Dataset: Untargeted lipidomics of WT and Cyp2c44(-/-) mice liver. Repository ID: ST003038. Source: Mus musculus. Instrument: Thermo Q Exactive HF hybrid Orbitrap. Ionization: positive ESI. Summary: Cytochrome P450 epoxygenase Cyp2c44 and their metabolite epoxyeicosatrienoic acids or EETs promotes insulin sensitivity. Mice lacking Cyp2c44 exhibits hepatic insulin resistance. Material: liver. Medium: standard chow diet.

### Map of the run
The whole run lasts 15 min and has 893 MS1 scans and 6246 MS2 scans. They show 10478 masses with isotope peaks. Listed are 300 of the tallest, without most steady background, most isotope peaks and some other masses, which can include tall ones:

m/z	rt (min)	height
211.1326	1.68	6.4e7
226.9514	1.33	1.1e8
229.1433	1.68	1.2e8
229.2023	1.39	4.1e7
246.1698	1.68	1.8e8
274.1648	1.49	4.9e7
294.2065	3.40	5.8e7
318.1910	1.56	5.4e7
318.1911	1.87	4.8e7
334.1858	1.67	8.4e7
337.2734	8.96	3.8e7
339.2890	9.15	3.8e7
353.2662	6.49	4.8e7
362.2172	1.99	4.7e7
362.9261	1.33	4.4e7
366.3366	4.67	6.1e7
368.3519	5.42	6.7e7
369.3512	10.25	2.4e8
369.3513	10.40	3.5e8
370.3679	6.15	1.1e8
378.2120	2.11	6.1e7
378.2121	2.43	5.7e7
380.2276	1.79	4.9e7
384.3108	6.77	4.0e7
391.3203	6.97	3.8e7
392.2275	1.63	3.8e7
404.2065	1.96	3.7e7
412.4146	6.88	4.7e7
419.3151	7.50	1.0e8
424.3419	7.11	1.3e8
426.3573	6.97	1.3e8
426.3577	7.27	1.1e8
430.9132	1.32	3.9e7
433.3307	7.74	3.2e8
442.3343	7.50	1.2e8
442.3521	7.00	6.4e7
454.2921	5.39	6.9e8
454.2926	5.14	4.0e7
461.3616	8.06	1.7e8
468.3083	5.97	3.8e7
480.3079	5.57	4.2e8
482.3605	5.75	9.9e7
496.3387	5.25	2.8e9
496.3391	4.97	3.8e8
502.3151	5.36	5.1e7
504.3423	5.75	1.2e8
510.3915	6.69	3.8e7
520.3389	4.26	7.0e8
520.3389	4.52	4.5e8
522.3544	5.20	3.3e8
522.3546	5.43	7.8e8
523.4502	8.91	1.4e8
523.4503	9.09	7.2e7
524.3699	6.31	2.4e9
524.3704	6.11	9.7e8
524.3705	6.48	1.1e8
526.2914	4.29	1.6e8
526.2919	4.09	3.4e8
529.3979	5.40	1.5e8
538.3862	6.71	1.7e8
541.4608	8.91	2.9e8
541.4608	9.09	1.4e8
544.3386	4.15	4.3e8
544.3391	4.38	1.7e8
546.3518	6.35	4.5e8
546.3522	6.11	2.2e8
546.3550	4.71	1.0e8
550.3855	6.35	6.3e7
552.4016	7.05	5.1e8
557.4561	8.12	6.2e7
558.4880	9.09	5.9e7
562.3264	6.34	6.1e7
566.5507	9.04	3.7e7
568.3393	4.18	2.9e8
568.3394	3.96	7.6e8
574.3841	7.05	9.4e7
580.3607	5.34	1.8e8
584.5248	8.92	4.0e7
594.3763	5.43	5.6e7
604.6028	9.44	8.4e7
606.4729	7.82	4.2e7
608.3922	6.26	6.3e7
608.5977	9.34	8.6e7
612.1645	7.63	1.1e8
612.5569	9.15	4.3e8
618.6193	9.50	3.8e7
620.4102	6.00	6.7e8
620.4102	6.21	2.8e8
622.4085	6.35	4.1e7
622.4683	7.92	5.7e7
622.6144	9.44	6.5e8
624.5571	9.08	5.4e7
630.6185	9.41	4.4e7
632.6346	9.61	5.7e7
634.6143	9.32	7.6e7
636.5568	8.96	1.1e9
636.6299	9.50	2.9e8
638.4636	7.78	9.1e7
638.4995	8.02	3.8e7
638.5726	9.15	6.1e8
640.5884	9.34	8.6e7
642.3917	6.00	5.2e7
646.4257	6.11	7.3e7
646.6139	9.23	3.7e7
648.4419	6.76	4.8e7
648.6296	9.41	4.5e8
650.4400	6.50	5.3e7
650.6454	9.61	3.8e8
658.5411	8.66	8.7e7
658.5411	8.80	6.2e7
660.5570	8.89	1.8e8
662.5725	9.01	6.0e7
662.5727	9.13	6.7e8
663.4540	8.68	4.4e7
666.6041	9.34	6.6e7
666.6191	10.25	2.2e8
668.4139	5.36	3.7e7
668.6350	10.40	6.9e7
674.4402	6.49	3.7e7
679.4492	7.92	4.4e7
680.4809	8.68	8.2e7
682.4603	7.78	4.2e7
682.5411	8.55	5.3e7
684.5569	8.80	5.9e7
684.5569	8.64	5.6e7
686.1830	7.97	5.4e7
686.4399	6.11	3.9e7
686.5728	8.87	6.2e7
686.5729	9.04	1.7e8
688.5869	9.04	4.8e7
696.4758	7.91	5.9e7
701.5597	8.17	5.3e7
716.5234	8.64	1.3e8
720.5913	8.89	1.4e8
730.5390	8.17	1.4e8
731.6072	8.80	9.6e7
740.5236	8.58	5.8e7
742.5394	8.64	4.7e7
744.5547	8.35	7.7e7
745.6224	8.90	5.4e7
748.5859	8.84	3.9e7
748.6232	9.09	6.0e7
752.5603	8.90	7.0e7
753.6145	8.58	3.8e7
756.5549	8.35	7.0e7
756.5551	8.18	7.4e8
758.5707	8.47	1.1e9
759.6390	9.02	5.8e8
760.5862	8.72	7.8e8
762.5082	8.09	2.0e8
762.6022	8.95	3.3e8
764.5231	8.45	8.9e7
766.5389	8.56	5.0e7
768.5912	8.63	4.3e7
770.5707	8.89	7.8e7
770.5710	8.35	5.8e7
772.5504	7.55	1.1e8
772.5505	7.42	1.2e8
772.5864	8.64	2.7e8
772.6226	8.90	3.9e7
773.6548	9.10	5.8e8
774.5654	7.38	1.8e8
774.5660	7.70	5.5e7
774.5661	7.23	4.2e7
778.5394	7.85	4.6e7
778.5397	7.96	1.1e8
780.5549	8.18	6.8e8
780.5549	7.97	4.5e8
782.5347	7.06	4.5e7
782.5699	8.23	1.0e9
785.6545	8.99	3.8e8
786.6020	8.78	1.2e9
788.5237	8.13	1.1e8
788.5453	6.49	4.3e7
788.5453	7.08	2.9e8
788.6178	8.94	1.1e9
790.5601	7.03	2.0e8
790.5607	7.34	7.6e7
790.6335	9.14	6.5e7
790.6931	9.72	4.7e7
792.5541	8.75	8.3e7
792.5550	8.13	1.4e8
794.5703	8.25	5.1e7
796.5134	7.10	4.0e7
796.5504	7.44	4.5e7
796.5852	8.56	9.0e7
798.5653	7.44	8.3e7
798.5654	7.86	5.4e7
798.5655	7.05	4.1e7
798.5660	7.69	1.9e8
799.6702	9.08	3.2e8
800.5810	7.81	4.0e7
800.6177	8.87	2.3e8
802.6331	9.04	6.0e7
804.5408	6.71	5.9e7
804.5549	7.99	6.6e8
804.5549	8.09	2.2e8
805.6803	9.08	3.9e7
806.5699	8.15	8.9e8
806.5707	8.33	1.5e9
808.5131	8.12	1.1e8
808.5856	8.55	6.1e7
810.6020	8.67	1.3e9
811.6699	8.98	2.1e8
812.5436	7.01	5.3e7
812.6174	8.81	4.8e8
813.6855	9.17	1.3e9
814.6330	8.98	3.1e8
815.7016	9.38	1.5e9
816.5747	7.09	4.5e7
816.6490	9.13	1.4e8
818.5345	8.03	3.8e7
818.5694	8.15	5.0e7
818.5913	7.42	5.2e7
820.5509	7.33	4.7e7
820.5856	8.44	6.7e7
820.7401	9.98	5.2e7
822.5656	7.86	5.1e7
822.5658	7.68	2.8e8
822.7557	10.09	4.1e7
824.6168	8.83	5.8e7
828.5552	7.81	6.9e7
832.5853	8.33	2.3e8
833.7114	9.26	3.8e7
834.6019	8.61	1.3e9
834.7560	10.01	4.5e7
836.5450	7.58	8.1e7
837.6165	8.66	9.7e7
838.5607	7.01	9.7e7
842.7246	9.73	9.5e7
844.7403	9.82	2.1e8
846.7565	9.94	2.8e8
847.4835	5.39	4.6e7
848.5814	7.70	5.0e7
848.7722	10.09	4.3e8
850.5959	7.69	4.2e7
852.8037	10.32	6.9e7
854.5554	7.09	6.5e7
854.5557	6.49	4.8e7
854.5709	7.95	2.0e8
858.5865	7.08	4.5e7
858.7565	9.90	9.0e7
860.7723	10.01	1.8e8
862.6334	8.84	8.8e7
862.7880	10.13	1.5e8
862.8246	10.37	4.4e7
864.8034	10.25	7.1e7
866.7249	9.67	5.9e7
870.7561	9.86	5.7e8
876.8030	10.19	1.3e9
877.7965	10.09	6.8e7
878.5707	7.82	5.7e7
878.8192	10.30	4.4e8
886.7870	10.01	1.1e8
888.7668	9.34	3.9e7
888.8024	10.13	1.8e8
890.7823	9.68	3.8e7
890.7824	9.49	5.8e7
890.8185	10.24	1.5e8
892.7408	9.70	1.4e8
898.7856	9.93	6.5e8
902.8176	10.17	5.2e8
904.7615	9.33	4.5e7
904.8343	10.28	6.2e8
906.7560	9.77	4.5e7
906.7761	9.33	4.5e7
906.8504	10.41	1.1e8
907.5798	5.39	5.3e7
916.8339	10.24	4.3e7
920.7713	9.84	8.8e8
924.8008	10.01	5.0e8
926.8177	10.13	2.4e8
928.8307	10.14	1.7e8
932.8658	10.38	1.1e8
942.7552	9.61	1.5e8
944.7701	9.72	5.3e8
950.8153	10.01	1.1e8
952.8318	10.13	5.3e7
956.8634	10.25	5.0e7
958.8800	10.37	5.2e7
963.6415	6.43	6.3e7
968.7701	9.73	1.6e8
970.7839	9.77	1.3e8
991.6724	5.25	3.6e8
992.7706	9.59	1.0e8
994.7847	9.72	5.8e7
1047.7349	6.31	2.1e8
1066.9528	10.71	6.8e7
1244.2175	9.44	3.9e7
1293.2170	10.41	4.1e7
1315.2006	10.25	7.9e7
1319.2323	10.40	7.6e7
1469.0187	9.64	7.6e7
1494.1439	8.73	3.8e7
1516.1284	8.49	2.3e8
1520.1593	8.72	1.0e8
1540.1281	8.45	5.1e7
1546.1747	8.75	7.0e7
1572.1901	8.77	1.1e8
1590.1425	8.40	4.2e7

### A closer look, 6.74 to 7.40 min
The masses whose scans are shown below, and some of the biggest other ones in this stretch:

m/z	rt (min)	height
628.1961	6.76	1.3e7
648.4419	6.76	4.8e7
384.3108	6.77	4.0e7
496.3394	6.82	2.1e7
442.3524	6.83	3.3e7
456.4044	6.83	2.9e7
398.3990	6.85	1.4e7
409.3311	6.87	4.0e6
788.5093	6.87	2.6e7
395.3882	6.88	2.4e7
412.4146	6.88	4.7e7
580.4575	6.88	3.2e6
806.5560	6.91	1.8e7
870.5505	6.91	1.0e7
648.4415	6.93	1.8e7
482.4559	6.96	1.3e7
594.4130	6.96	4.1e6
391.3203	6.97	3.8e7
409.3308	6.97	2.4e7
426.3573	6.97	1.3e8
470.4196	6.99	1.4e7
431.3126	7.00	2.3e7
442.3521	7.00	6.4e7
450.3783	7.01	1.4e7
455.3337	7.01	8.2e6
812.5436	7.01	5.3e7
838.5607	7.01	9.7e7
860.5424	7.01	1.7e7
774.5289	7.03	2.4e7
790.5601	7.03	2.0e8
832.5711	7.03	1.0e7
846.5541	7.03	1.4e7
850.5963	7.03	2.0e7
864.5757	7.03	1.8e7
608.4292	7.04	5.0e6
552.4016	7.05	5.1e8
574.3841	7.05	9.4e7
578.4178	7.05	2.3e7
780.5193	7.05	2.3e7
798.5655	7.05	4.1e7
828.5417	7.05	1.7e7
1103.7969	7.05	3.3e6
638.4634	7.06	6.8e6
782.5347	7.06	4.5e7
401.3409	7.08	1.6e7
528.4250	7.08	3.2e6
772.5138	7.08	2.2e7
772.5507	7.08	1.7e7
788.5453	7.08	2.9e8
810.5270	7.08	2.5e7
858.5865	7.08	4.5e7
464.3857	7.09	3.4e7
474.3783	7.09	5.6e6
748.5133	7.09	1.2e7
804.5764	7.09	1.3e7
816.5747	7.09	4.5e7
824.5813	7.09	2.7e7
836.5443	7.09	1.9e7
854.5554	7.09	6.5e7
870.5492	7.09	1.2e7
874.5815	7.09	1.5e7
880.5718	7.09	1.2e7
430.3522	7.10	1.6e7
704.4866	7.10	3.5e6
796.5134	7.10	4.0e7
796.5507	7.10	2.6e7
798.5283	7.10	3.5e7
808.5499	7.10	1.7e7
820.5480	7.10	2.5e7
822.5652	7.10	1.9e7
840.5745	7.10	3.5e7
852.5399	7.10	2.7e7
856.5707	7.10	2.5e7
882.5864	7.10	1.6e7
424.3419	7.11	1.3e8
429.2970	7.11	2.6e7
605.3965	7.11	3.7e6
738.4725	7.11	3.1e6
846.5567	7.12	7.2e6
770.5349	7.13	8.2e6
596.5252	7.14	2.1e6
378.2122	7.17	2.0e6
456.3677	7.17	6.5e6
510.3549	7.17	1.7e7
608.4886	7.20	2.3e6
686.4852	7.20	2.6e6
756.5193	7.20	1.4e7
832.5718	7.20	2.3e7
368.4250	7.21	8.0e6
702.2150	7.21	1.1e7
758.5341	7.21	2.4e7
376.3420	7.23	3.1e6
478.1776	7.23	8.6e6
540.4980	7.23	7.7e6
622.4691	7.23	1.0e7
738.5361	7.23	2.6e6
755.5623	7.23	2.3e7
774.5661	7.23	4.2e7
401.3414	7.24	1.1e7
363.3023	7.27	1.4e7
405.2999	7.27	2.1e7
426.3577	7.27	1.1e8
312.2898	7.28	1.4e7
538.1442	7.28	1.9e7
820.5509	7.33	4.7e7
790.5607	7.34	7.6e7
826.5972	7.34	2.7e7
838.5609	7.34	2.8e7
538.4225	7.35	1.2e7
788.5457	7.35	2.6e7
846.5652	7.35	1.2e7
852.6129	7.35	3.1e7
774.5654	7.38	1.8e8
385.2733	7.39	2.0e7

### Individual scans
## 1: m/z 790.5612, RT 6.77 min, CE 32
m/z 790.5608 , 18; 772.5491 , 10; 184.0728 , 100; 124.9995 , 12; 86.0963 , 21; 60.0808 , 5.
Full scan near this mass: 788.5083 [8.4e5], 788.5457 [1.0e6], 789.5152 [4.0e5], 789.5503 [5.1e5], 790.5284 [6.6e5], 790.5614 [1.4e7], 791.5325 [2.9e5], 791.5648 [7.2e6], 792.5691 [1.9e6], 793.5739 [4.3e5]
Tentatively the lipid PC 34:2;O2 (C42H80NO10P, [M+H]+). (p = 0.64).
Peak formulas, by exact mass:
  60.0808 C3H10N+
  86.0963 C5H12N+
  124.9995 C2H6O4P+
  184.0728 C5H15NO4P+
  772.5491 C42H79NO9P+ loss of H2O
  790.5608 C42H81NO10P+ (precursor)

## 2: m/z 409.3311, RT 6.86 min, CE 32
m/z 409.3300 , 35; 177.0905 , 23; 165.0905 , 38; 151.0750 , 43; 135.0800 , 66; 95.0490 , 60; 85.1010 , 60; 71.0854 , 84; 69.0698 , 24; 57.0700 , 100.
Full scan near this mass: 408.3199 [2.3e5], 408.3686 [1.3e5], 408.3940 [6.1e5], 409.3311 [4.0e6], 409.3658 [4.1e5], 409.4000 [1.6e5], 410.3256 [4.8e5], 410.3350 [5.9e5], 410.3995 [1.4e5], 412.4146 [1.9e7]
Composition C25H45O4+; not identified further. This scan alone may not settle the call. (p = 0.97).
Peak formulas, by exact mass:
  57.0700 C4H9+
  69.0698 C5H9+
  71.0854 C5H11+
  85.1010 C6H13+
  95.0490 C6H7O+
  135.0800 C9H11O+
  151.0750 C9H11O2+
  165.0905 C10H13O2+
  177.0905 C11H13O2+
  409.3300 C25H45O4+ (precursor)

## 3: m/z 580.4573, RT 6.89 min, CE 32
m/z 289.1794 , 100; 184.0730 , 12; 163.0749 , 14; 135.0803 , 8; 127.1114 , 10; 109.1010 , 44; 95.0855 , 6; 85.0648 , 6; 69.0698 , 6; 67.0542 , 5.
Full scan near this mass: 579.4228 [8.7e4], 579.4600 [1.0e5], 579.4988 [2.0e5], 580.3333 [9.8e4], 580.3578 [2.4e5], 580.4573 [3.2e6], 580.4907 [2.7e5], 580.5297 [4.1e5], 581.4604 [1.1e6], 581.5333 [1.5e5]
Best ion formula, uncertain: C34H62NO6+. (p = 0.53).
Peak formulas, by exact mass:
  67.0542 C5H7+
  69.0698 C5H9+
  85.0648 C5H9O+
  95.0855 C7H11+
  109.1010 C8H13+
  127.1114 C8H15O+
  135.0803 C9H11O+
  163.0749 C10H11O2+
  289.1794 C18H25O3+

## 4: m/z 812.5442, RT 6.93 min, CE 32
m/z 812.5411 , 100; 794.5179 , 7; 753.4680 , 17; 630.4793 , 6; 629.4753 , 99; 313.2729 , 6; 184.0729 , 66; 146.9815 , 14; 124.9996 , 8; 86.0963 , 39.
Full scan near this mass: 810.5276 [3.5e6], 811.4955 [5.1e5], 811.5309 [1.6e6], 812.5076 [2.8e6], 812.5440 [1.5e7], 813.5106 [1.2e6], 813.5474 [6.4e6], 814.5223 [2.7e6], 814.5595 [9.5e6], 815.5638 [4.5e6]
Elutes with scan 1, and the two masses fit one molecule, C42H80NO10P, as [M+H]+ there and [M+Na]+ here. Tentatively the lipid PC 34:2;O2 (C42H80NO10P, [M+Na]+). (p = 0.55).
Peak formulas, by exact mass:
  86.0963 C5H12N+
  146.9815 C2H5NaO4P+
  313.2729 C19H37O3+
  753.4680 C39H71NaO10P+ loss of C3H9N
  812.5411 C42H80NNaO10P+ (precursor)

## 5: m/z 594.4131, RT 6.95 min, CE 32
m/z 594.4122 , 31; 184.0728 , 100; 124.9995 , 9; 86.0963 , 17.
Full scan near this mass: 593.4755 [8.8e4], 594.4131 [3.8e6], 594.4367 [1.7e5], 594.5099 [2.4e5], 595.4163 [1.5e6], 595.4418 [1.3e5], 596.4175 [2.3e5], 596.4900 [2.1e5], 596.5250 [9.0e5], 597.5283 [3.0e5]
Likely formula C30H60NO8P ([M+H]+, ion C30H61NO8P+). (p = 0.93).
Peak formulas, by exact mass:
  86.0963 C5H12N+
  124.9995 C2H6O4P+
  184.0728 C5H15NO4P+
  594.4122 C30H61NO8P+ (precursor)

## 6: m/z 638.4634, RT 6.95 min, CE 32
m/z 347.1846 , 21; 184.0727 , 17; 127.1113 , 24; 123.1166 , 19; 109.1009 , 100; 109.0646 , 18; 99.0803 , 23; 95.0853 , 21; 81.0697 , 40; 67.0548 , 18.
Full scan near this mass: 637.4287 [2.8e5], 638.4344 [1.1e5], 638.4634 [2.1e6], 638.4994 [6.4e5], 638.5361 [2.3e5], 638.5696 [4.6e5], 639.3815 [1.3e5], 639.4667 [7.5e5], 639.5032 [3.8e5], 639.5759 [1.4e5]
Likely formula C36H60O8 ([M+NH4]+, ion C36H64NO8+). (p = 0.74).
Peak formulas, by exact mass:
  67.0548 C5H7+
  81.0697 C6H9+
  95.0853 C7H11+
  99.0803 C6H11O+
  109.0646 C7H9O+
  109.1009 C8H13+
  127.1113 C8H15O+
  347.1846 C20H27O5+

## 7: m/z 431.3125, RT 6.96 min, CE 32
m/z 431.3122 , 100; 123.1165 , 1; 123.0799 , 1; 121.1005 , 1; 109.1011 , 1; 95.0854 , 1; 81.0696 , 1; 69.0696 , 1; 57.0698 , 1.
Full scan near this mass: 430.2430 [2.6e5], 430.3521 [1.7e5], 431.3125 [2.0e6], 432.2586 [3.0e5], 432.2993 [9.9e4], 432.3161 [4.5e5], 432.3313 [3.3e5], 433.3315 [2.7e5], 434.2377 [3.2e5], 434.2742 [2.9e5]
Likely formula C25H44O4 ([M+Na]+, ion C25H44NaO4+). This ion alone may not settle the call. (p = 0.87).
Peak formulas, by exact mass:
  57.0698 C4H9+
  69.0696 C5H9+
  81.0696 C6H9+
  95.0854 C7H11+
  109.1011 C8H13+
  431.3122 C25H44NaO4+ (precursor)

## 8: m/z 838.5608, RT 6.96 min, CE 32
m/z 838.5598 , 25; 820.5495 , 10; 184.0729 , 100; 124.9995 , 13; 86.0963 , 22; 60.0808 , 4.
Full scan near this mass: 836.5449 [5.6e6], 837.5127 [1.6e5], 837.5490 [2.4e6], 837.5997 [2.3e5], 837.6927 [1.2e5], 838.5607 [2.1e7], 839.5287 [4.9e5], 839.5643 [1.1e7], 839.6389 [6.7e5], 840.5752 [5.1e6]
Tentatively the lipid PC 38:6;O2 (C46H80NO10P, [M+H]+). This ion alone may not settle the call. (p = 0.65).
Peak formulas, by exact mass:
  60.0808 C3H10N+
  86.0963 C5H12N+
  124.9995 C2H6O4P+
  184.0729 C5H15NO4P+
  820.5495 C46H79NO9P+ loss of H2O
  838.5598 C46H81NO10P+ (precursor)

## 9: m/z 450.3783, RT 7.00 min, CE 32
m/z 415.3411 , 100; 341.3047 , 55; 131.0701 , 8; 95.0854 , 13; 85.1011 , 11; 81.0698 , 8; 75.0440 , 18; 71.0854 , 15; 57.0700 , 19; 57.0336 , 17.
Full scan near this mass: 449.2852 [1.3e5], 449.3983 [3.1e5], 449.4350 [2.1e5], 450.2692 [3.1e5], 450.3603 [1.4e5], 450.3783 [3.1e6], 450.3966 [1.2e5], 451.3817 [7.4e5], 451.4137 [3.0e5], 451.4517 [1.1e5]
Tentatively 3-(2,3-Dihydroxypropoxy)-2-hydroxypropyl stearate, CCCCCCCCCCCCCCCCCC(=O)OCC(O)COCC(O)CO or a related isomer (C24H48O6, [M+NH4]+). (p = 0.54).
Peak formulas, by exact mass:
  57.0336 C3H5O+
  57.0700 C4H9+
  71.0854 C5H11+
  75.0440 C3H7O2+
  81.0698 C6H9+
  85.1011 C6H13+
  95.0854 C7H11+
  131.0701 C6H11O3+
  341.3047 C21H41O3+
  415.3411 C24H47O5+ loss of H2O + NH3

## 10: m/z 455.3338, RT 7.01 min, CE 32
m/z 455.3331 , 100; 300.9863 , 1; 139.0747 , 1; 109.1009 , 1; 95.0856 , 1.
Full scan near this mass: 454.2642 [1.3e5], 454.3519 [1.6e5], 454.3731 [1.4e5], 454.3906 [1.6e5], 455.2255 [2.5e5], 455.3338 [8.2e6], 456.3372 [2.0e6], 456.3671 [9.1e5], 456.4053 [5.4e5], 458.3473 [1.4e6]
Appears at about the same time as scan 9, and together they fit one molecule, C24H48O6, as [M+NH4]+ there and [M+Na]+ here. So this ion is probably C24H48NaO6+.
Peak formulas, by exact mass:
  95.0856 C7H11+
  109.1009 C8H13+
  139.0747 C8H11O2+
  455.3331 C24H48NaO6+ (precursor)

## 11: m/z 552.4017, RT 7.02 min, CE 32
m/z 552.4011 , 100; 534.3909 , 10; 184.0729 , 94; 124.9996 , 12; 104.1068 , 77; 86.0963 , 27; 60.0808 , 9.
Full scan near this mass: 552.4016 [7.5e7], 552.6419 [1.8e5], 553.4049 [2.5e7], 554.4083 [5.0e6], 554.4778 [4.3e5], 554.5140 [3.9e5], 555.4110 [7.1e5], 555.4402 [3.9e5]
lysophosphatidylcholine; LPC 20:0; C28H58NO7P; [M+H]+. Branching and the place of the chain on the backbone are not determined.
Peak formulas, by exact mass:
  60.0808 C3H10N+
  86.0963 C5H12N+
  104.1068 C5H14NO+
  124.9996 C2H6O4P+
  184.0729 C5H15NO4P+
  534.3909 C28H57NO6P+ loss of H2O
  552.4011 C28H59NO7P+ (precursor)

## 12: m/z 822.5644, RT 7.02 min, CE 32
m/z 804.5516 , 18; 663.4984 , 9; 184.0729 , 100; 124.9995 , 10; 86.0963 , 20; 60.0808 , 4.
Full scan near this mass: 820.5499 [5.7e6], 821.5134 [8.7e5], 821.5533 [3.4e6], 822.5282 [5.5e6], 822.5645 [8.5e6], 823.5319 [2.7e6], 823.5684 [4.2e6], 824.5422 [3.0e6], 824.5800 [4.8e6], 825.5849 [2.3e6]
Likely formula C46H80NO9P ([M+H]+, ion C46H81NO9P+). (p = 0.89).
Peak formulas, by exact mass:
  60.0808 C3H10N+
  86.0963 C5H12N+
  124.9995 C2H6O4P+
  184.0729 C5H15NO4P+
  804.5516 C46H79NO8P+ loss of H2O

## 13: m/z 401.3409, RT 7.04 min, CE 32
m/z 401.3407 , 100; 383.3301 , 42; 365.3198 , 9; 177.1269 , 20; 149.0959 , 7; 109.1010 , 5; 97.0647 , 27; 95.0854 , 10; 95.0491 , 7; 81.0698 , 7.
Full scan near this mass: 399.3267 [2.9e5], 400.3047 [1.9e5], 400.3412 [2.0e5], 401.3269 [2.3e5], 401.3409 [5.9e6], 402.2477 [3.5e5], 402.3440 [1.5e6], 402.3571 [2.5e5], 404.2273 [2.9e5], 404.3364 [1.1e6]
Tentatively 7-alpha-hydroxy-4-cholesten-3-one, CC(C)CCCC(C)C1CCC2C3C(O)CC4=CC(=O)CCC4(C)C3CCC12C (C27H44O2, [M+H]+). (p = 0.53).
Structure candidates for C27H44O2 [M+H]+, most likely first:
  7-alpha-hydroxy-4-cholesten-3-one, CC(C)CCCC(C)C1CCC2C3C(O)CC4=CC(=O)CCC4(C)C3CCC12C (0.53)
  CC(C)CCCC(C)C1CC(O)C2C3CC=C4CC(=O)CCC4(C)C3CCC12C (0.08)
  CC(C)CCCC(C)C1CCC2C3CC(O)C4=CC(=O)CCC4(C)C3CCC12C (0.06)
  CC(C)CCCC(C)C1CCC2C3CCC4=CC(=O)CCC4(C)C3C(O)CC12C (0.05)
  CC(C)CCCC(C)C1CCC2C3CCC4=CC(=O)CC(O)C4(C)C3CCC12C (0.04)
  something else (0.24)
Peak formulas, by exact mass:
  81.0698 C6H9+
  95.0491 C6H7O+
  95.0854 C7H11+
  97.0647 C6H9O+
  109.1010 C8H13+
  149.0959 C10H13O+
  177.1269 C12H17O+
  365.3198 C27H41+ loss of 2 H2O
  383.3301 C27H43O+ loss of H2O
  401.3407 C27H45O2+ (precursor)

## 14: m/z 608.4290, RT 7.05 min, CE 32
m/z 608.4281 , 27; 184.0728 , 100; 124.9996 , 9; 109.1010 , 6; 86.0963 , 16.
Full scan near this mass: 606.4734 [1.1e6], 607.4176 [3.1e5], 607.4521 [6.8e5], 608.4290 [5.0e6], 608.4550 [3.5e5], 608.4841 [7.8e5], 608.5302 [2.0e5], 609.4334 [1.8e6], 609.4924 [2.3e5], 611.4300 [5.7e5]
Likely the lipid PC 23:0 (C31H62NO8P, [M+H]+). (p = 0.88).
Peak formulas, by exact mass:
  86.0963 C5H12N+
  109.1010 C8H13+
  124.9996 C2H6O4P+
  184.0728 C5H15NO4P+
  608.4281 C31H63NO8P+ (precursor)

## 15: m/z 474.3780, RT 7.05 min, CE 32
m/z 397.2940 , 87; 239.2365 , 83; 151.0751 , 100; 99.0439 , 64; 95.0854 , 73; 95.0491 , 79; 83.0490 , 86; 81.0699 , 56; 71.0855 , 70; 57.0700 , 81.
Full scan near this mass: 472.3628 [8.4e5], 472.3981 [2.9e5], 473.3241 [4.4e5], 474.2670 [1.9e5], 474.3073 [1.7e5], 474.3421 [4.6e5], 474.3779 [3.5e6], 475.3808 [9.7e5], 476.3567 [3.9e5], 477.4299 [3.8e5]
Likely formula C26H48O6 ([M+NH4]+, ion C26H52NO6+). (p = 0.73).
Peak formulas, by exact mass:
  57.0700 C4H9+
  71.0855 C5H11+
  81.0699 C6H9+
  83.0490 C5H7O+
  95.0491 C6H7O+
  95.0854 C7H11+
  99.0439 C5H7O2+
  151.0751 C9H11O2+
  239.2365 C16H31O+
  397.2940 C23H41O5+

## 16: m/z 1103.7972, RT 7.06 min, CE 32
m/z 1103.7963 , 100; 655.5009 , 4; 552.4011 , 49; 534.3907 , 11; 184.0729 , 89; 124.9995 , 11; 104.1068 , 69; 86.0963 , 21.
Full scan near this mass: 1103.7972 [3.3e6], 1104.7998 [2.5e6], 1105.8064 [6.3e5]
Comes out with scan 11, and together they fit one molecule, C28H58NO7P, as [M+H]+ there and [2M+H]+ here. That would make the ion C56H117N2O14P2+.
Peak formulas, by exact mass:
  86.0963 C5H12N+
  104.1068 C5H14NO+
  124.9995 C2H6O4P+
  184.0729 C5H15NO4P+
  1103.7963 C56H117N2O14P2+ (precursor)

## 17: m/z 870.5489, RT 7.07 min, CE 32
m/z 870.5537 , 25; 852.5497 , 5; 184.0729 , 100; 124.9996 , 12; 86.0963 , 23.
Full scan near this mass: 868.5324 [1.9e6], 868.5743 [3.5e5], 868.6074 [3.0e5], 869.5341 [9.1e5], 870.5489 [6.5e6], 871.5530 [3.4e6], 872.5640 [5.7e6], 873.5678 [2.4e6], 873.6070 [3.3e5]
Best ion formula, uncertain: C46H81NO12P+. (p = 0.76).
Structure candidates, most likely first:
  CCCCCC(O)C=CC1C(=O)CC(O)C1CCCCCCC(=O)OC(COC(=O)CCCCCCCCc1oc(CCC)c(C)c1C)COP(=O)(O)OCC[N+](C)(C)C as [M+H]+ (0.15)
  CCCCCC(O)C=CC1C(=O)CC(O)C1CCCCCCC(=O)OCC(COP(=O)(O)OCC[N+](C)(C)C)OC(=O)CCCCCCCCc1oc(CCC)c(C)c1C as [M+H]+ (0.08)
  CCC=CCC(C=CC1C2CC(OO2)C1CC=CCCCC(=O)OC(COC(=O)CCCCCCCC=CCCCCCCCC)COP(=O)([O-])OCC[N+](C)(C)C)OO as [M+H]+ (0.03)
  something else (0.74)
Peak formulas, by exact mass:
  86.0963 C5H12N+
  124.9996 C2H6O4P+
  184.0729 C5H15NO4P+
  870.5537 C46H81NO12P+ (precursor)

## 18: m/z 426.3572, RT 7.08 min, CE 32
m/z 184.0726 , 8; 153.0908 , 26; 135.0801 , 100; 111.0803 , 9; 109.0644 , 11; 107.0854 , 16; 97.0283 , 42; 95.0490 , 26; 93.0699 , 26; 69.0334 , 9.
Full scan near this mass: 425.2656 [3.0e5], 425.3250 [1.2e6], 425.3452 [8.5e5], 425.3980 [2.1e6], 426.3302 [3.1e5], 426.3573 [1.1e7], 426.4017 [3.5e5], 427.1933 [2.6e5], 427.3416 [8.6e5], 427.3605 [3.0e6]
Best ion formula, uncertain: C25H48NO4+. (p = 0.70).
Peak formulas, by exact mass:
  69.0334 C4H5O+
  93.0699 C7H9+
  95.0490 C6H7O+
  97.0283 C5H5O2+
  107.0854 C8H11+
  109.0644 C7H9O+
  111.0803 C7H11O+
  135.0801 C9H11O+
  153.0908 C9H13O2+

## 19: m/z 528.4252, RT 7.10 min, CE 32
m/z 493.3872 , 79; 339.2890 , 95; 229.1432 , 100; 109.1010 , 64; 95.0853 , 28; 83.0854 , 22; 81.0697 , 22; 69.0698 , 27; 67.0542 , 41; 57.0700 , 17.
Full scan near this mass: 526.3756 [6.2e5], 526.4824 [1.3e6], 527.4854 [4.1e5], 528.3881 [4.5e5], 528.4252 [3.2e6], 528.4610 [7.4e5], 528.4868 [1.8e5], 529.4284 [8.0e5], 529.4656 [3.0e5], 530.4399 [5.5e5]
Likely formula C30H54O6 ([M+NH4]+, ion C30H58NO6+). (p = 0.96).
Peak formulas, by exact mass:
  57.0700 C4H9+
  67.0542 C5H7+
  69.0698 C5H9+
  81.0697 C6H9+
  83.0854 C6H11+
  95.0853 C7H11+
  109.1010 C8H13+
  229.1432 C12H21O4+
  339.2890 C21H39O3+
  493.3872 C30H53O5+ loss of H2O + NH3

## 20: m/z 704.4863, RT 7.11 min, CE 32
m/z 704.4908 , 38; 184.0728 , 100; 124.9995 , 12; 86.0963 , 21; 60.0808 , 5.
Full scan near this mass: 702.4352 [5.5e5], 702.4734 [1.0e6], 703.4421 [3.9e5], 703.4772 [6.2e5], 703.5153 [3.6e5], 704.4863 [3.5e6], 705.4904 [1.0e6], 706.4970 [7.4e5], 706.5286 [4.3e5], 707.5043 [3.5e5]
Candidate ion formulas, none certain: C37H71NO9P+ 0.58. If right, neutral C37H70NO9P, [M+H]+. Assuming C37H71NO9P+: assigned ions: 184.0728 C5H15NO4P+, 124.9995 C2H6O4P+, 86.0963 C5H12N+, 60.0808 C3H10N+. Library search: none.

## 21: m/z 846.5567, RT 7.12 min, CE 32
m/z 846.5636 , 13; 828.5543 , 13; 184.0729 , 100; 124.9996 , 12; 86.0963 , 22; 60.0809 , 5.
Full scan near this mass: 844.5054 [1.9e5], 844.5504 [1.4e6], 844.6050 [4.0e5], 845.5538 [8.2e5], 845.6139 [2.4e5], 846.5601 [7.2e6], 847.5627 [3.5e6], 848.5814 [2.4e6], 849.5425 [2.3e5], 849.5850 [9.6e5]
Best ion formula, uncertain: C46H82NNaO9P+. This ion alone may not settle the call. (p = 0.74).
Peak formulas, by exact mass:
  60.0809 C3H10N+
  86.0963 C5H12N+
  828.5543 C46H80NNaO8P+ loss of H2O
  846.5636 C46H82NNaO9P+ (precursor)

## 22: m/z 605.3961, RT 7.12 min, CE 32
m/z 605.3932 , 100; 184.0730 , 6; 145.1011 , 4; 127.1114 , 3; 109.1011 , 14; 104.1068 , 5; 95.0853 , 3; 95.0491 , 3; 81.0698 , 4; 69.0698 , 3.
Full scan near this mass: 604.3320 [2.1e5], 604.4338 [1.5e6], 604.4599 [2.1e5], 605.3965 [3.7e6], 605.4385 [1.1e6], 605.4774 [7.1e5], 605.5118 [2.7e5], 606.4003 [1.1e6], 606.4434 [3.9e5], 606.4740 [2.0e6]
Fragments with one fitting formula: 145.1011 C11H13+, 109.1011 C8H13+, 104.1068 C5H14NO+, 95.0853 C7H11+, 81.0698 C6H9+, 69.0698 C5H9+. Formula: undetermined. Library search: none.

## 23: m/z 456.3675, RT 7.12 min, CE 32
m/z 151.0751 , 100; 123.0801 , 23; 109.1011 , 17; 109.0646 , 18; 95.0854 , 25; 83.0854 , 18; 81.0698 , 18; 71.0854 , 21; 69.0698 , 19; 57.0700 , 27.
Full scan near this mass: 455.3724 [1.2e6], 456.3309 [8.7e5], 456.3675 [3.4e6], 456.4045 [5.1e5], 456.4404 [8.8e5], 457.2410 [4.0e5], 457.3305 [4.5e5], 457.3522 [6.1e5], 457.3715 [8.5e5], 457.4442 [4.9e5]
Best ion formula, uncertain: C26H50NO5+. (p = 0.50).
Peak formulas, by exact mass:
  57.0700 C4H9+
  69.0698 C5H9+
  71.0854 C5H11+
  81.0698 C6H9+
  83.0854 C6H11+
  95.0854 C7H11+
  109.0646 C7H9O+
  109.1011 C8H13+
  151.0751 C9H11O2+

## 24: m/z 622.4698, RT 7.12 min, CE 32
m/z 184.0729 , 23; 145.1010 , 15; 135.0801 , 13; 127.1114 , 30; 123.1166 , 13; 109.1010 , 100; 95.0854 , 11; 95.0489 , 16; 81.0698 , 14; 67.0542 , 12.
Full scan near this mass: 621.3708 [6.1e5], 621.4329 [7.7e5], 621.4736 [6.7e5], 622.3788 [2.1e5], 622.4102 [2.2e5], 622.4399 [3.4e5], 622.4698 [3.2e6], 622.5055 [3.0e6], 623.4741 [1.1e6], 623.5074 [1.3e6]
Best ion formula, uncertain: C36H64NO7+. This scan alone may not settle the call. (p = 0.72) The spectrum may be mixed.
Peak formulas, by exact mass:
  67.0542 C5H7+
  81.0698 C6H9+
  95.0489 C6H7O+
  95.0854 C7H11+
  109.1010 C8H13+
  127.1114 C8H15O+
  135.0801 C9H11O+
  145.1010 C11H13+

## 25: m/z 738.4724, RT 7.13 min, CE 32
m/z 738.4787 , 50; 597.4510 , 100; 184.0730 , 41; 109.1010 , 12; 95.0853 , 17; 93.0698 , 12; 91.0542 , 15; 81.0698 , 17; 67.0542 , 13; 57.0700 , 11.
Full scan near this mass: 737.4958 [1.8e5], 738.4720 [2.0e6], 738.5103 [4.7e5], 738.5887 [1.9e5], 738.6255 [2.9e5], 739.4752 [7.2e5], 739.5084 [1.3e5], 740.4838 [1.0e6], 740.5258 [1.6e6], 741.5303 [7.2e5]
Losses from the precursor: C2H8NO4P to 597.4510. Fragments with one fitting formula: 109.1010 C8H13+, 95.0853 C7H11+, 93.0698 C7H9+, 91.0542 C7H7+, 81.0698 C6H9+, 67.0542 C5H7+, 57.0700 C4H9+. Candidate ion formulas, none certain: C40H69NO9P+ 0.28; C47H64NO6+ 0.09. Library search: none.

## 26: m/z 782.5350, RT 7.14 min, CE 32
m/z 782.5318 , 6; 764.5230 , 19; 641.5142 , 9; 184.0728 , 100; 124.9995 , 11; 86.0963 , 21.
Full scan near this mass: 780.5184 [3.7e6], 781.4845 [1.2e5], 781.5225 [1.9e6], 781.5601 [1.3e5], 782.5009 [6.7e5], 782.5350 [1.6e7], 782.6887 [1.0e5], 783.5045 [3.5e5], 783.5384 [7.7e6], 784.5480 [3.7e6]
Best ion formula, uncertain: C43H77NO9P+. (p = 0.86).
Peak formulas, by exact mass:
  86.0963 C5H12N+
  124.9995 C2H6O4P+
  184.0728 C5H15NO4P+
  641.5142 C41H69O5+
  764.5230 C43H75NO8P+ loss of H2O
  782.5318 C43H77NO9P+ (precursor)

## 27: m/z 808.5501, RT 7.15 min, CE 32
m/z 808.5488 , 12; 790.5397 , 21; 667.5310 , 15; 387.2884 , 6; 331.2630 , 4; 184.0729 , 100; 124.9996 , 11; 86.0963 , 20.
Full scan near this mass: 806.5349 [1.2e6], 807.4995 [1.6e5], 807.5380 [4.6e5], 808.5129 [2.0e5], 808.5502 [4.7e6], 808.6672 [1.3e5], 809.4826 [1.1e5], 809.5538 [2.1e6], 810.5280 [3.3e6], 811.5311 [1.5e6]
Best ion formula, uncertain: C45H79NO9P+. (p = 0.80).
Peak formulas, by exact mass:
  86.0963 C5H12N+
  124.9996 C2H6O4P+
  184.0729 C5H15NO4P+
  331.2630 C22H35O2+
  387.2884 C25H39O3+
  667.5310 C43H71O5+
  790.5397 C45H77NO8P+ loss of H2O
  808.5488 C45H79NO9P+ (precursor)

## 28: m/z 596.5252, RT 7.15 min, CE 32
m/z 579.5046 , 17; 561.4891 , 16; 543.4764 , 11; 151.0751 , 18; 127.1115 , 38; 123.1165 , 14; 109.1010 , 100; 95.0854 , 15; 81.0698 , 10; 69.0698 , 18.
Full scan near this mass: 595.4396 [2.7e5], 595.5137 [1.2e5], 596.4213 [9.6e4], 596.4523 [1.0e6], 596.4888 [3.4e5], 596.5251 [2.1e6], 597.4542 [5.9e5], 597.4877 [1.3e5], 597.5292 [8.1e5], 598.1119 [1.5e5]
Best ion formula, uncertain: C36H70NO5+. The call may need more than this one scan. (p = 0.75).
Peak formulas, by exact mass:
  69.0698 C5H9+
  81.0698 C6H9+
  95.0854 C7H11+
  109.1010 C8H13+
  127.1115 C8H15O+
  151.0751 C9H11O2+
  543.4764 C36H63O3+ loss of 2 H2O + NH3
  561.4891 C36H65O4+ loss of H2O + NH3

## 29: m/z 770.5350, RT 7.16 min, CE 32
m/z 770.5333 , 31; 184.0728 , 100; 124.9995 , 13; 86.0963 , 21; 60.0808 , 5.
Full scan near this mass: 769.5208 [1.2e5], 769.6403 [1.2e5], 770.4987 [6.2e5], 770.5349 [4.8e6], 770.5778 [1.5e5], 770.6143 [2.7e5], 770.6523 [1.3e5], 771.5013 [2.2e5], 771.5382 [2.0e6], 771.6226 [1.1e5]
Tentatively the lipid PC 34:4;O (C42H76NO9P, [M+H]+). (p = 0.69).
Peak formulas, by exact mass:
  60.0808 C3H10N+
  86.0963 C5H12N+
  124.9995 C2H6O4P+
  184.0728 C5H15NO4P+
  770.5333 C42H77NO9P+ (precursor)

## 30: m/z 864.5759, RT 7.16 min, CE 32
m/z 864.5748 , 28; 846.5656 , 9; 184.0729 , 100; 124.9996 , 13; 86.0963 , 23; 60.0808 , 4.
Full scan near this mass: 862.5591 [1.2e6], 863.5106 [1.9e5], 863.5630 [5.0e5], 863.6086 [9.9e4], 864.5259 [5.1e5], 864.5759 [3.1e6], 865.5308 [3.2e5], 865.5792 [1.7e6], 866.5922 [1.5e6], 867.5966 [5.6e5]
Best ion formula, uncertain: C48H83NO10P+. This ion alone may not settle the call. (p = 0.63).
Peak formulas, by exact mass:
  60.0808 C3H10N+
  86.0963 C5H12N+
  124.9996 C2H6O4P+
  184.0729 C5H15NO4P+
  846.5656 C48H81NO9P+ loss of H2O
  864.5748 C48H83NO10P+ (precursor)

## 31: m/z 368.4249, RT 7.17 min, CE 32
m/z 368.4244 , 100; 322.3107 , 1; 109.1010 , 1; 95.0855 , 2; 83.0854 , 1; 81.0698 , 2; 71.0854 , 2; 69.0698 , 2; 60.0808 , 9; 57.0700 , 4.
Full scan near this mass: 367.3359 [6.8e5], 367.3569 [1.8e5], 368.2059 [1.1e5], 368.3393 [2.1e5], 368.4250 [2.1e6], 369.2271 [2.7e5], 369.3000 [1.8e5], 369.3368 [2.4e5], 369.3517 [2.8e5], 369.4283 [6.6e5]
Likely docosyl(trimethyl)azanium, CCCCCCCCCCCCCCCCCCCCCC[N+](C)(C)C or a close isomer (C25H54N, [M]+). (p = 0.71).
Peak formulas, by exact mass:
  57.0700 C4H9+
  60.0808 C3H10N+
  69.0698 C5H9+
  71.0854 C5H11+
  83.0854 C6H11+
  368.4244 C25H54N+ (precursor)

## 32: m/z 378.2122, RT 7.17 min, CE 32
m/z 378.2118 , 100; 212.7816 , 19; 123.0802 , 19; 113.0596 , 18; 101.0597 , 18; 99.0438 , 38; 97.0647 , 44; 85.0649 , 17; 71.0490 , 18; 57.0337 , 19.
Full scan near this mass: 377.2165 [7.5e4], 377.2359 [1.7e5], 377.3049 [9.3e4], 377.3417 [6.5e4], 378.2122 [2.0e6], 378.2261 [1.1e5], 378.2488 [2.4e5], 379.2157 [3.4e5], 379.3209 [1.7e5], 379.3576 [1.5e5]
Best ion formula, uncertain: C17H32NO8+. This scan alone may not settle the call. (p = 0.75).
Peak formulas, by exact mass:
  57.0337 C3H5O+
  71.0490 C4H7O+
  85.0649 C5H9O+
  97.0647 C6H9O+
  99.0438 C5H7O2+
  101.0597 C5H9O2+
  113.0596 C6H9O2+
  378.2118 C17H32NO8+ (precursor)

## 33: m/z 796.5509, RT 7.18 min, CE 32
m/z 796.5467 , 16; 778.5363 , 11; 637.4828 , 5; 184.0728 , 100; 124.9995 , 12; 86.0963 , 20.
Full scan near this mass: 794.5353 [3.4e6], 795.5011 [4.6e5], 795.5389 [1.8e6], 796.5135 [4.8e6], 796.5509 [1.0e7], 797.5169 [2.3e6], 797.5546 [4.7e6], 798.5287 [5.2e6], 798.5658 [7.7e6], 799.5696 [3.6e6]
Best ion formula, uncertain: C42H80NNaO9P+. (p = 0.87). Class: Glycerophospholipids. This ion alone may not settle the call.
Peak formulas, by exact mass:
  86.0963 C5H12N+
  778.5363 C42H78NNaO8P+ loss of H2O
  796.5467 C42H80NNaO9P+ (precursor)

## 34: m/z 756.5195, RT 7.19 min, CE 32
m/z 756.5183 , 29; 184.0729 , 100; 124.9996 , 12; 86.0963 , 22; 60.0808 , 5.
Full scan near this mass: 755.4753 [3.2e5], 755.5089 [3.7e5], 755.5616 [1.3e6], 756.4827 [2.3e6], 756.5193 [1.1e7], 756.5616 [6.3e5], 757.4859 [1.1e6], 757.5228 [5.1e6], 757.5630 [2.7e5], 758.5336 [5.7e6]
Best ion formula, uncertain: C41H75NO9P+. This ion alone may not settle the call. (p = 0.67).
Peak formulas, by exact mass:
  60.0808 C3H10N+
  86.0963 C5H12N+
  124.9996 C2H6O4P+
  184.0729 C5H15NO4P+
  756.5183 C41H75NO9P+ (precursor)

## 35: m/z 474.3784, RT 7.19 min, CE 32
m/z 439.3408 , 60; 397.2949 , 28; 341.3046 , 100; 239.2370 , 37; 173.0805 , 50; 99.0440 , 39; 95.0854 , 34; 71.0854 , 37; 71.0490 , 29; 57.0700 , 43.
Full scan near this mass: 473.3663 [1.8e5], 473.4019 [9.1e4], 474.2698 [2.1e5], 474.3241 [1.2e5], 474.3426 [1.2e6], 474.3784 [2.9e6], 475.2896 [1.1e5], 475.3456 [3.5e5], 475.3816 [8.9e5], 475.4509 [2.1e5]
Best ion formula, uncertain: C26H52NO6+.
Peak formulas, by exact mass:
  57.0700 C4H9+
  71.0490 C4H7O+
  71.0854 C5H11+
  95.0854 C7H11+
  99.0440 C5H7O2+
  173.0805 C8H13O4+
  239.2370 C16H31O+
  341.3046 C21H41O3+
  397.2949 C23H41O5+
  439.3408 C26H47O5+ loss of H2O + NH3

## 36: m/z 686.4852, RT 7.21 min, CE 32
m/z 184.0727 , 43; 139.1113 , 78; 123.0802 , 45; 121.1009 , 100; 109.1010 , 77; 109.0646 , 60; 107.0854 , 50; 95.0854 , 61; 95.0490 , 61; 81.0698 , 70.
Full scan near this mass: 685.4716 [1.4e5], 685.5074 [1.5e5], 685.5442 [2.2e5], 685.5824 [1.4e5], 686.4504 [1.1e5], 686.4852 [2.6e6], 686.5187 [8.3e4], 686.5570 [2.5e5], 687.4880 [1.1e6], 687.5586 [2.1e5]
Fragments with one fitting formula: 109.1010 C8H13+, 107.0854 C8H11+, 95.0854 C7H11+, 81.0698 C6H9+. Candidate ion formulas, none certain: C37H68NO10+ 0.39. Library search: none.

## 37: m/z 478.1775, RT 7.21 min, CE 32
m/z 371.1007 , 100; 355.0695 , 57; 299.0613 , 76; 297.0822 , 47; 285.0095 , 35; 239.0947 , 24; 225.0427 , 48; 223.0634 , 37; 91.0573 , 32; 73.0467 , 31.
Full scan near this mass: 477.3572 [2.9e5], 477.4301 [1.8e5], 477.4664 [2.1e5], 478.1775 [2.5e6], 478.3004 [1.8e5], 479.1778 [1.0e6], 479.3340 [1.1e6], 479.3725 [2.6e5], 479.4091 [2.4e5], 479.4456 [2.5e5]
Formula: undetermined. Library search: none.

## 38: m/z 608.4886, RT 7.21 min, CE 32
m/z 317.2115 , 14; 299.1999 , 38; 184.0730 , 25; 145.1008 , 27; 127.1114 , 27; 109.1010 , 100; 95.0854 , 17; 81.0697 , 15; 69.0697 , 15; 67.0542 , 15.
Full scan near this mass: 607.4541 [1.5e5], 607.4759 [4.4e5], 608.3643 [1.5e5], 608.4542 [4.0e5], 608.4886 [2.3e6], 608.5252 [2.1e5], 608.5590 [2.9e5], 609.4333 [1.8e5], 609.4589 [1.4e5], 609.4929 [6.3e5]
Likely formula C36H62O6 ([M+NH4]+, ion C36H66NO6+). (p = 0.87).
Peak formulas, by exact mass:
  67.0542 C5H7+
  69.0697 C5H9+
  81.0697 C6H9+
  95.0854 C7H11+
  109.1010 C8H13+
  127.1114 C8H15O+
  145.1008 C11H13+
  299.1999 C20H27O2+
  317.2115 C20H29O3+

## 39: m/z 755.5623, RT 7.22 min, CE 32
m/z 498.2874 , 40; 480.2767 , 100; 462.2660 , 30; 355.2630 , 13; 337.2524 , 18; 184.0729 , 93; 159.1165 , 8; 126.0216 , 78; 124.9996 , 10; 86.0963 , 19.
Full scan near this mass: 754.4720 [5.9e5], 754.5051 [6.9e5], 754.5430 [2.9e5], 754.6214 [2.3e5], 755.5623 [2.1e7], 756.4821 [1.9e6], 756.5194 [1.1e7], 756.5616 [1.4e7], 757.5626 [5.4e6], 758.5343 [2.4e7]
Fragments with one fitting formula: 159.1165 C12H15+, 86.0963 C5H12N+. Formula: undetermined. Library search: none.

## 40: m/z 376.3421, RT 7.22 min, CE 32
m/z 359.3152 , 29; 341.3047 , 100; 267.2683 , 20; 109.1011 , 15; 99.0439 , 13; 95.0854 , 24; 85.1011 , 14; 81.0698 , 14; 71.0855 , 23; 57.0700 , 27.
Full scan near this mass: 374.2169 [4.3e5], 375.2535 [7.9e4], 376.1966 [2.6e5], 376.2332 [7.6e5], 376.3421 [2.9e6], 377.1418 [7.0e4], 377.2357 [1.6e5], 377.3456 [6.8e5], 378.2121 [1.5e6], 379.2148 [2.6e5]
Likely the lipid MG 18:0 (C21H42O4, [M+NH4]+). (p = 0.81).
Peak formulas, by exact mass:
  57.0700 C4H9+
  71.0855 C5H11+
  81.0698 C6H9+
  85.1011 C6H13+
  95.0854 C7H11+
  99.0439 C5H7O2+
  109.1011 C8H13+
  267.2683 C18H35O+
  341.3047 C21H41O3+ loss of H2O + NH3
  359.3152 C21H43O4+ loss of NH3

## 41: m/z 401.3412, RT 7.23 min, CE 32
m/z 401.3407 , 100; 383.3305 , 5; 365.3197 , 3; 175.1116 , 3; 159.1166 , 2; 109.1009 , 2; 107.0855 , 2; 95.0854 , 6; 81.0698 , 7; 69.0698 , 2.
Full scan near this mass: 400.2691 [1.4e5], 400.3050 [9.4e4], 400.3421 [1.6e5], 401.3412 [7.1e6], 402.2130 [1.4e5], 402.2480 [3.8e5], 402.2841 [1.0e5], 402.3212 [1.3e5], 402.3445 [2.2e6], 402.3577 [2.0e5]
Likely 7-Oxocholesterol, CC(C)CCCC(C)C1CCC2C3C(=O)C=C4CC(O)CCC4(C)C3CCC12C or a close isomer (C27H44O2, [M+H]+). (p = 0.76).
Structure candidates for C27H44O2 [M+H]+, most likely first:
  7-Oxocholesterol, CC(C)CCCC(C)C1CCC2C3C(=O)C=C4CC(O)CCC4(C)C3CCC12C (0.17)
  CC(C)CCCC(C)C1CCC2C3C(=O)C4OC45CCCCC5(C)C3CCC12C (0.06)
  CC(C)CCCC(C)C1CCC2C3C(C=O)=C4CC(O)CCC4(C)C3CCC12C (0.04)
  CC(C)CCCC(C)C1CCC2C3C(=O)C=C4CCCC(O)C4(C)C3CCC12C (0.04)
  CC(C)CCCC(C)C1CCC2C3=C(CCC21C)C1(C)CCC(O)CC1C(=O)C3 (in silico) (0.03)
  something else (0.66)
Peak formulas, by exact mass:
  69.0698 C5H9+
  81.0698 C6H9+
  95.0854 C7H11+
  107.0855 C8H11+
  109.1009 C8H13+
  159.1166 C12H15+
  175.1116 C12H15O+
  365.3197 C27H41+ loss of 2 H2O
  383.3305 C27H43O+ loss of H2O
  401.3407 C27H45O2+ (precursor)

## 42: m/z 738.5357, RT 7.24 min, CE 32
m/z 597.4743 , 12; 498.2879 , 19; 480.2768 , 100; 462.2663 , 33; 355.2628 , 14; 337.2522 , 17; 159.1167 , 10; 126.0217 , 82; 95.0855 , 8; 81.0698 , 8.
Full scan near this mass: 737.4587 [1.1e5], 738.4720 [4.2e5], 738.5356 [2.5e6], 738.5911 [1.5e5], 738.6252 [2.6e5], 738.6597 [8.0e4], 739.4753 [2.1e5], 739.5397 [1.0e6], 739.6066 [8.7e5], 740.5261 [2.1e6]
Fragments with one fitting formula: 159.1167 C12H15+, 95.0855 C7H11+, 81.0698 C6H9+. Formula: undetermined. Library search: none.

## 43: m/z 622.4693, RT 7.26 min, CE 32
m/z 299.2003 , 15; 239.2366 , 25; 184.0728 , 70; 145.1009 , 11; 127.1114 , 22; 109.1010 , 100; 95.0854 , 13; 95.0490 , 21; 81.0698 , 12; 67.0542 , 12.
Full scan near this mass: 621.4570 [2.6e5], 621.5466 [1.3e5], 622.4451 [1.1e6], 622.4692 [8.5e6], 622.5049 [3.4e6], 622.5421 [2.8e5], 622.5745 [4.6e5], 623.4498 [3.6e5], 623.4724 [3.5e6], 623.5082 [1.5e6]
Fragments with one fitting formula: 145.1009 C11H13+, 109.1010 C8H13+, 95.0854 C7H11+, 81.0698 C6H9+, 67.0542 C5H7+. Formula: undetermined. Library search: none.

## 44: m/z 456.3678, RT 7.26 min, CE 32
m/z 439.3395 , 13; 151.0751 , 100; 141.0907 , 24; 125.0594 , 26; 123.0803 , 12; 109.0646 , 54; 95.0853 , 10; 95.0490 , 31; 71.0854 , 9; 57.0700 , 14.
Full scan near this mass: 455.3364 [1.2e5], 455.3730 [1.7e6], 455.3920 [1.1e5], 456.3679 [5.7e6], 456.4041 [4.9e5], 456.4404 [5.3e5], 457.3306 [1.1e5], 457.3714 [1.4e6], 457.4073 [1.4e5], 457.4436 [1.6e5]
Best ion formula, uncertain: C26H50NO5+. (p = 0.50).
Peak formulas, by exact mass:
  57.0700 C4H9+
  71.0854 C5H11+
  95.0490 C6H7O+
  95.0853 C7H11+
  109.0646 C7H9O+
  125.0594 C7H9O2+
  141.0907 C8H13O2+
  151.0751 C9H11O2+
  439.3395 C26H47O5+ loss of NH3

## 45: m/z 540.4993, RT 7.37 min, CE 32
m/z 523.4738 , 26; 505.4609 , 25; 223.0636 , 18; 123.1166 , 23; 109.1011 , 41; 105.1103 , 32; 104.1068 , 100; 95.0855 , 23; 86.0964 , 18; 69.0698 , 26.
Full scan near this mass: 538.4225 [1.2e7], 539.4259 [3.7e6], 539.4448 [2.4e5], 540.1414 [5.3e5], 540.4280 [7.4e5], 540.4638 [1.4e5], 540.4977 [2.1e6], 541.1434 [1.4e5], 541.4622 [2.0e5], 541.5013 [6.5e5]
Best ion formula, uncertain: C33H66NO4+. (p = 0.55).
Peak formulas, by exact mass:
  69.0698 C5H9+
  86.0964 C5H12N+
  95.0855 C7H11+
  104.1068 C5H14NO+
  109.1011 C8H13+
  505.4609 C33H61O3+ loss of H2O + NH3
  523.4738 C33H63O4+ loss of NH3

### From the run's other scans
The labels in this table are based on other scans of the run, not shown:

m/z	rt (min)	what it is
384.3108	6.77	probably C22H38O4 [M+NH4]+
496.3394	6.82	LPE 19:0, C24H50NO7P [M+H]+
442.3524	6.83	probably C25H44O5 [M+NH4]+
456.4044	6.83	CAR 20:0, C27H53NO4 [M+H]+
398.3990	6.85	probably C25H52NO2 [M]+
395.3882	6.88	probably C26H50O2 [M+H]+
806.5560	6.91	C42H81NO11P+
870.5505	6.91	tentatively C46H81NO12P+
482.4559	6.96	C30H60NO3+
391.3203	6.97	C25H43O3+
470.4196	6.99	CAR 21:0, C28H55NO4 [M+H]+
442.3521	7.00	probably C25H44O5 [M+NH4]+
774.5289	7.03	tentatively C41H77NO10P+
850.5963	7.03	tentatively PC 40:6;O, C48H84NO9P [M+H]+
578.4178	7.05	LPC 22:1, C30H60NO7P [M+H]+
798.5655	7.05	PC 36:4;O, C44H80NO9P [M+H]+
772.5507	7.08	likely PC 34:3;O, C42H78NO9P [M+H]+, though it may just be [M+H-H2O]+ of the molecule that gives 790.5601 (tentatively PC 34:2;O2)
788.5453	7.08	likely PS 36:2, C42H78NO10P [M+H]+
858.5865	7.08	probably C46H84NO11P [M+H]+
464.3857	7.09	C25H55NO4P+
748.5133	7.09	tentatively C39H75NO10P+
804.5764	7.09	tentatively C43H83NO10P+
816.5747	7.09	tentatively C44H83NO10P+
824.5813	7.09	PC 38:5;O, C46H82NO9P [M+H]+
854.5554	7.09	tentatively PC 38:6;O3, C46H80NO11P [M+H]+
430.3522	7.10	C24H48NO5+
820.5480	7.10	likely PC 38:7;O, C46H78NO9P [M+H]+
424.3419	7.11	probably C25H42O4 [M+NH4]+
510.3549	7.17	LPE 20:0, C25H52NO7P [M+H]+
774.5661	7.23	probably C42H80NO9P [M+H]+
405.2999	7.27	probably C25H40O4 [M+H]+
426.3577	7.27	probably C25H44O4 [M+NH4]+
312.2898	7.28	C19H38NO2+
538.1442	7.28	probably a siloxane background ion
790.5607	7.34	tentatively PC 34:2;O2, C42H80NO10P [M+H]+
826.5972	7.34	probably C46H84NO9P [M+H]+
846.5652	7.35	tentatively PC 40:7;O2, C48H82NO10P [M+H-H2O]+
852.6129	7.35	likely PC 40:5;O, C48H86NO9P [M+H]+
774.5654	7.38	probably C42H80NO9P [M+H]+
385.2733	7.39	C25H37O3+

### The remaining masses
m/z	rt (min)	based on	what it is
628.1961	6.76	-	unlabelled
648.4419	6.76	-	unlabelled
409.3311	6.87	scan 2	probably C25H45O4+
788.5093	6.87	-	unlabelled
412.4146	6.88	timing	probably [M+NH4]+ of the molecule that gives 395.3882 (C26H50O2)
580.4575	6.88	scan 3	tentatively C34H62NO6+
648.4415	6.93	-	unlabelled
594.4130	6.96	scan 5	probably C30H60NO8P [M+H]+
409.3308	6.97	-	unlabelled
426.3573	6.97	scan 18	tentatively C25H48NO4+
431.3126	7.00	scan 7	probably C25H44O4 [M+Na]+
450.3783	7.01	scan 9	tentatively 3-(2,3-Dihydroxypropoxy)-2-hydroxypropyl stearate or an isomer, C24H48O6 [M+NH4]+, usually a lab contaminant
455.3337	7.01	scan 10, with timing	probably [M+Na]+ of the molecule that gives 450.3783 (C24H48O6), usually a lab contaminant
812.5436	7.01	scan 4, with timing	probably [M+Na]+ of the molecule that gives 790.5601 (tentatively PC 34:2;O2)
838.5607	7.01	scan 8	tentatively PC 38:6;O2, C46H80NO10P [M+H]+
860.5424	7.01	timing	probably [M+Na]+ of the molecule that gives 838.5607 (tentatively PC 38:6;O2)
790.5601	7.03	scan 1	tentatively PC 34:2;O2, C42H80NO10P [M+H]+
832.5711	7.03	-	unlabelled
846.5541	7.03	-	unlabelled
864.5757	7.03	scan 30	tentatively C48H83NO10P+
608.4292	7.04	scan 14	likely PC 23:0, C31H62NO8P [M+H]+
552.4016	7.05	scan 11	LPC 20:0, C28H58NO7P [M+H]+
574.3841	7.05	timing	probably [M+Na]+ of the molecule that gives 552.4016 (LPC 20:0)
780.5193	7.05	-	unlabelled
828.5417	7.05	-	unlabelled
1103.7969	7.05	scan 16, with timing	probably [2M+H]+ of the molecule that gives 552.4016 (LPC 20:0)
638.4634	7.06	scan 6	probably C36H60O8 [M+NH4]+
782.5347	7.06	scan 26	tentatively C43H77NO9P+
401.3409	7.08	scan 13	tentatively 7-alpha-hydroxy-4-cholesten-3-one, C27H44O2 [M+H]+
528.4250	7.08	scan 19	probably C30H54O6 [M+NH4]+
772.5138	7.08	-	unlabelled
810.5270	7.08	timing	probably [M+Na]+ of the molecule that gives 788.5453 (likely PS 36:2)
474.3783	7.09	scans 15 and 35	probably C26H48O6 [M+NH4]+
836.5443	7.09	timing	probably [M+H-H2O]+ of the molecule that gives 854.5554 (tentatively PC 38:6;O3)
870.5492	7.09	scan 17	tentatively C46H81NO12P+
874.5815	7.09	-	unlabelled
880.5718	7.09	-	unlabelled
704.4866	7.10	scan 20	unlabelled
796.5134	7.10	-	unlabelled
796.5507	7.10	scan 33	tentatively C42H80NNaO9P+
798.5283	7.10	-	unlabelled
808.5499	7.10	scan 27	tentatively C45H79NO9P+
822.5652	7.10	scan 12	probably C46H80NO9P [M+H]+
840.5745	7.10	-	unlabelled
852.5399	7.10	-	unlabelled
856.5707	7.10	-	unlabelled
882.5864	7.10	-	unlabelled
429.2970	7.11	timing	probably [M+Na]+ of the molecule that gives 424.3419 (C25H42O4)
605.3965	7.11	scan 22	unlabelled
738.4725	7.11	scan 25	unlabelled
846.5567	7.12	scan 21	tentatively C46H82NNaO9P+
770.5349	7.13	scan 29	tentatively PC 34:4;O, C42H76NO9P [M+H]+
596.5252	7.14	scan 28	tentatively C36H70NO5+
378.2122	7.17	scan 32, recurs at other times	tentatively C17H32NO8+ (perhaps background, or a peak's tail)
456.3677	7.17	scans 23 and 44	tentatively C26H50NO5+
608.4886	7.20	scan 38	probably C36H62O6 [M+NH4]+
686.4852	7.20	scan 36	unlabelled
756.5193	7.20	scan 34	tentatively C41H75NO9P+
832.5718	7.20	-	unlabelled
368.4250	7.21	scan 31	likely docosyl(trimethyl)azanium or an isomer, C25H54N [M]+, usually a lab contaminant
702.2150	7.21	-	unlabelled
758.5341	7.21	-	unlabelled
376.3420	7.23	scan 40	likely MG 18:0, C21H42O4 [M+NH4]+
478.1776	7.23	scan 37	unlabelled
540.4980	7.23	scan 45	tentatively C33H66NO4+
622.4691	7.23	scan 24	tentatively C36H64NO7+ (the spectrum may be mixed)
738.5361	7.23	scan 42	unlabelled
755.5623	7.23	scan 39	unlabelled
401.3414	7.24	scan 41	likely 7-Oxocholesterol or an isomer, C27H44O2 [M+H]+
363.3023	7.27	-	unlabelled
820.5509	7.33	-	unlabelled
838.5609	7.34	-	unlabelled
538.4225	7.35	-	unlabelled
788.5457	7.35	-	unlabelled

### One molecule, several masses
- At 6.88 min, 2 masses probably come from one molecule, C26H50O2: 395.3882 [M+H]+ and 412.4146 [M+NH4]+.
- At 7.01 min, 2 masses probably come from one molecule, tentatively PC 38:6;O2 (C46H80NO10P): 838.5607 [M+H]+ and 860.5424 [M+Na]+.
- At 7.01 min, 2 masses probably come from one molecule, tentatively 3-(2,3-Dihydroxypropoxy)-2-hydroxypropyl stearate or an isomer (C24H48O6), usually a lab contaminant: 450.3783 [M+NH4]+ and 455.3337 [M+Na]+.
- At 7.03 min, 2 masses probably come from one molecule, tentatively PC 34:2;O2 (C42H80NO10P): 790.5601 [M+H]+ and 812.5436 [M+Na]+.
- At 7.05 min, 3 masses probably come from one molecule, LPC 20:0 (C28H58NO7P): 552.4016 [M+H]+, 574.3841 [M+Na]+ and 1103.7969 [2M+H]+.
- At 7.08 min, 2 masses probably come from one molecule, likely PS 36:2 (C42H78NO10P): 788.5453 [M+H]+ and 810.5270 [M+Na]+.
- At 7.09 min, 2 masses probably come from one molecule, tentatively PC 38:6;O3 (C46H80NO11P): 854.5554 [M+H]+ and 836.5443 [M+H-H2O]+.
- At 7.11 min, 2 masses probably come from one molecule, C25H42O4: 424.3419 [M+NH4]+ and 429.2970 [M+Na]+.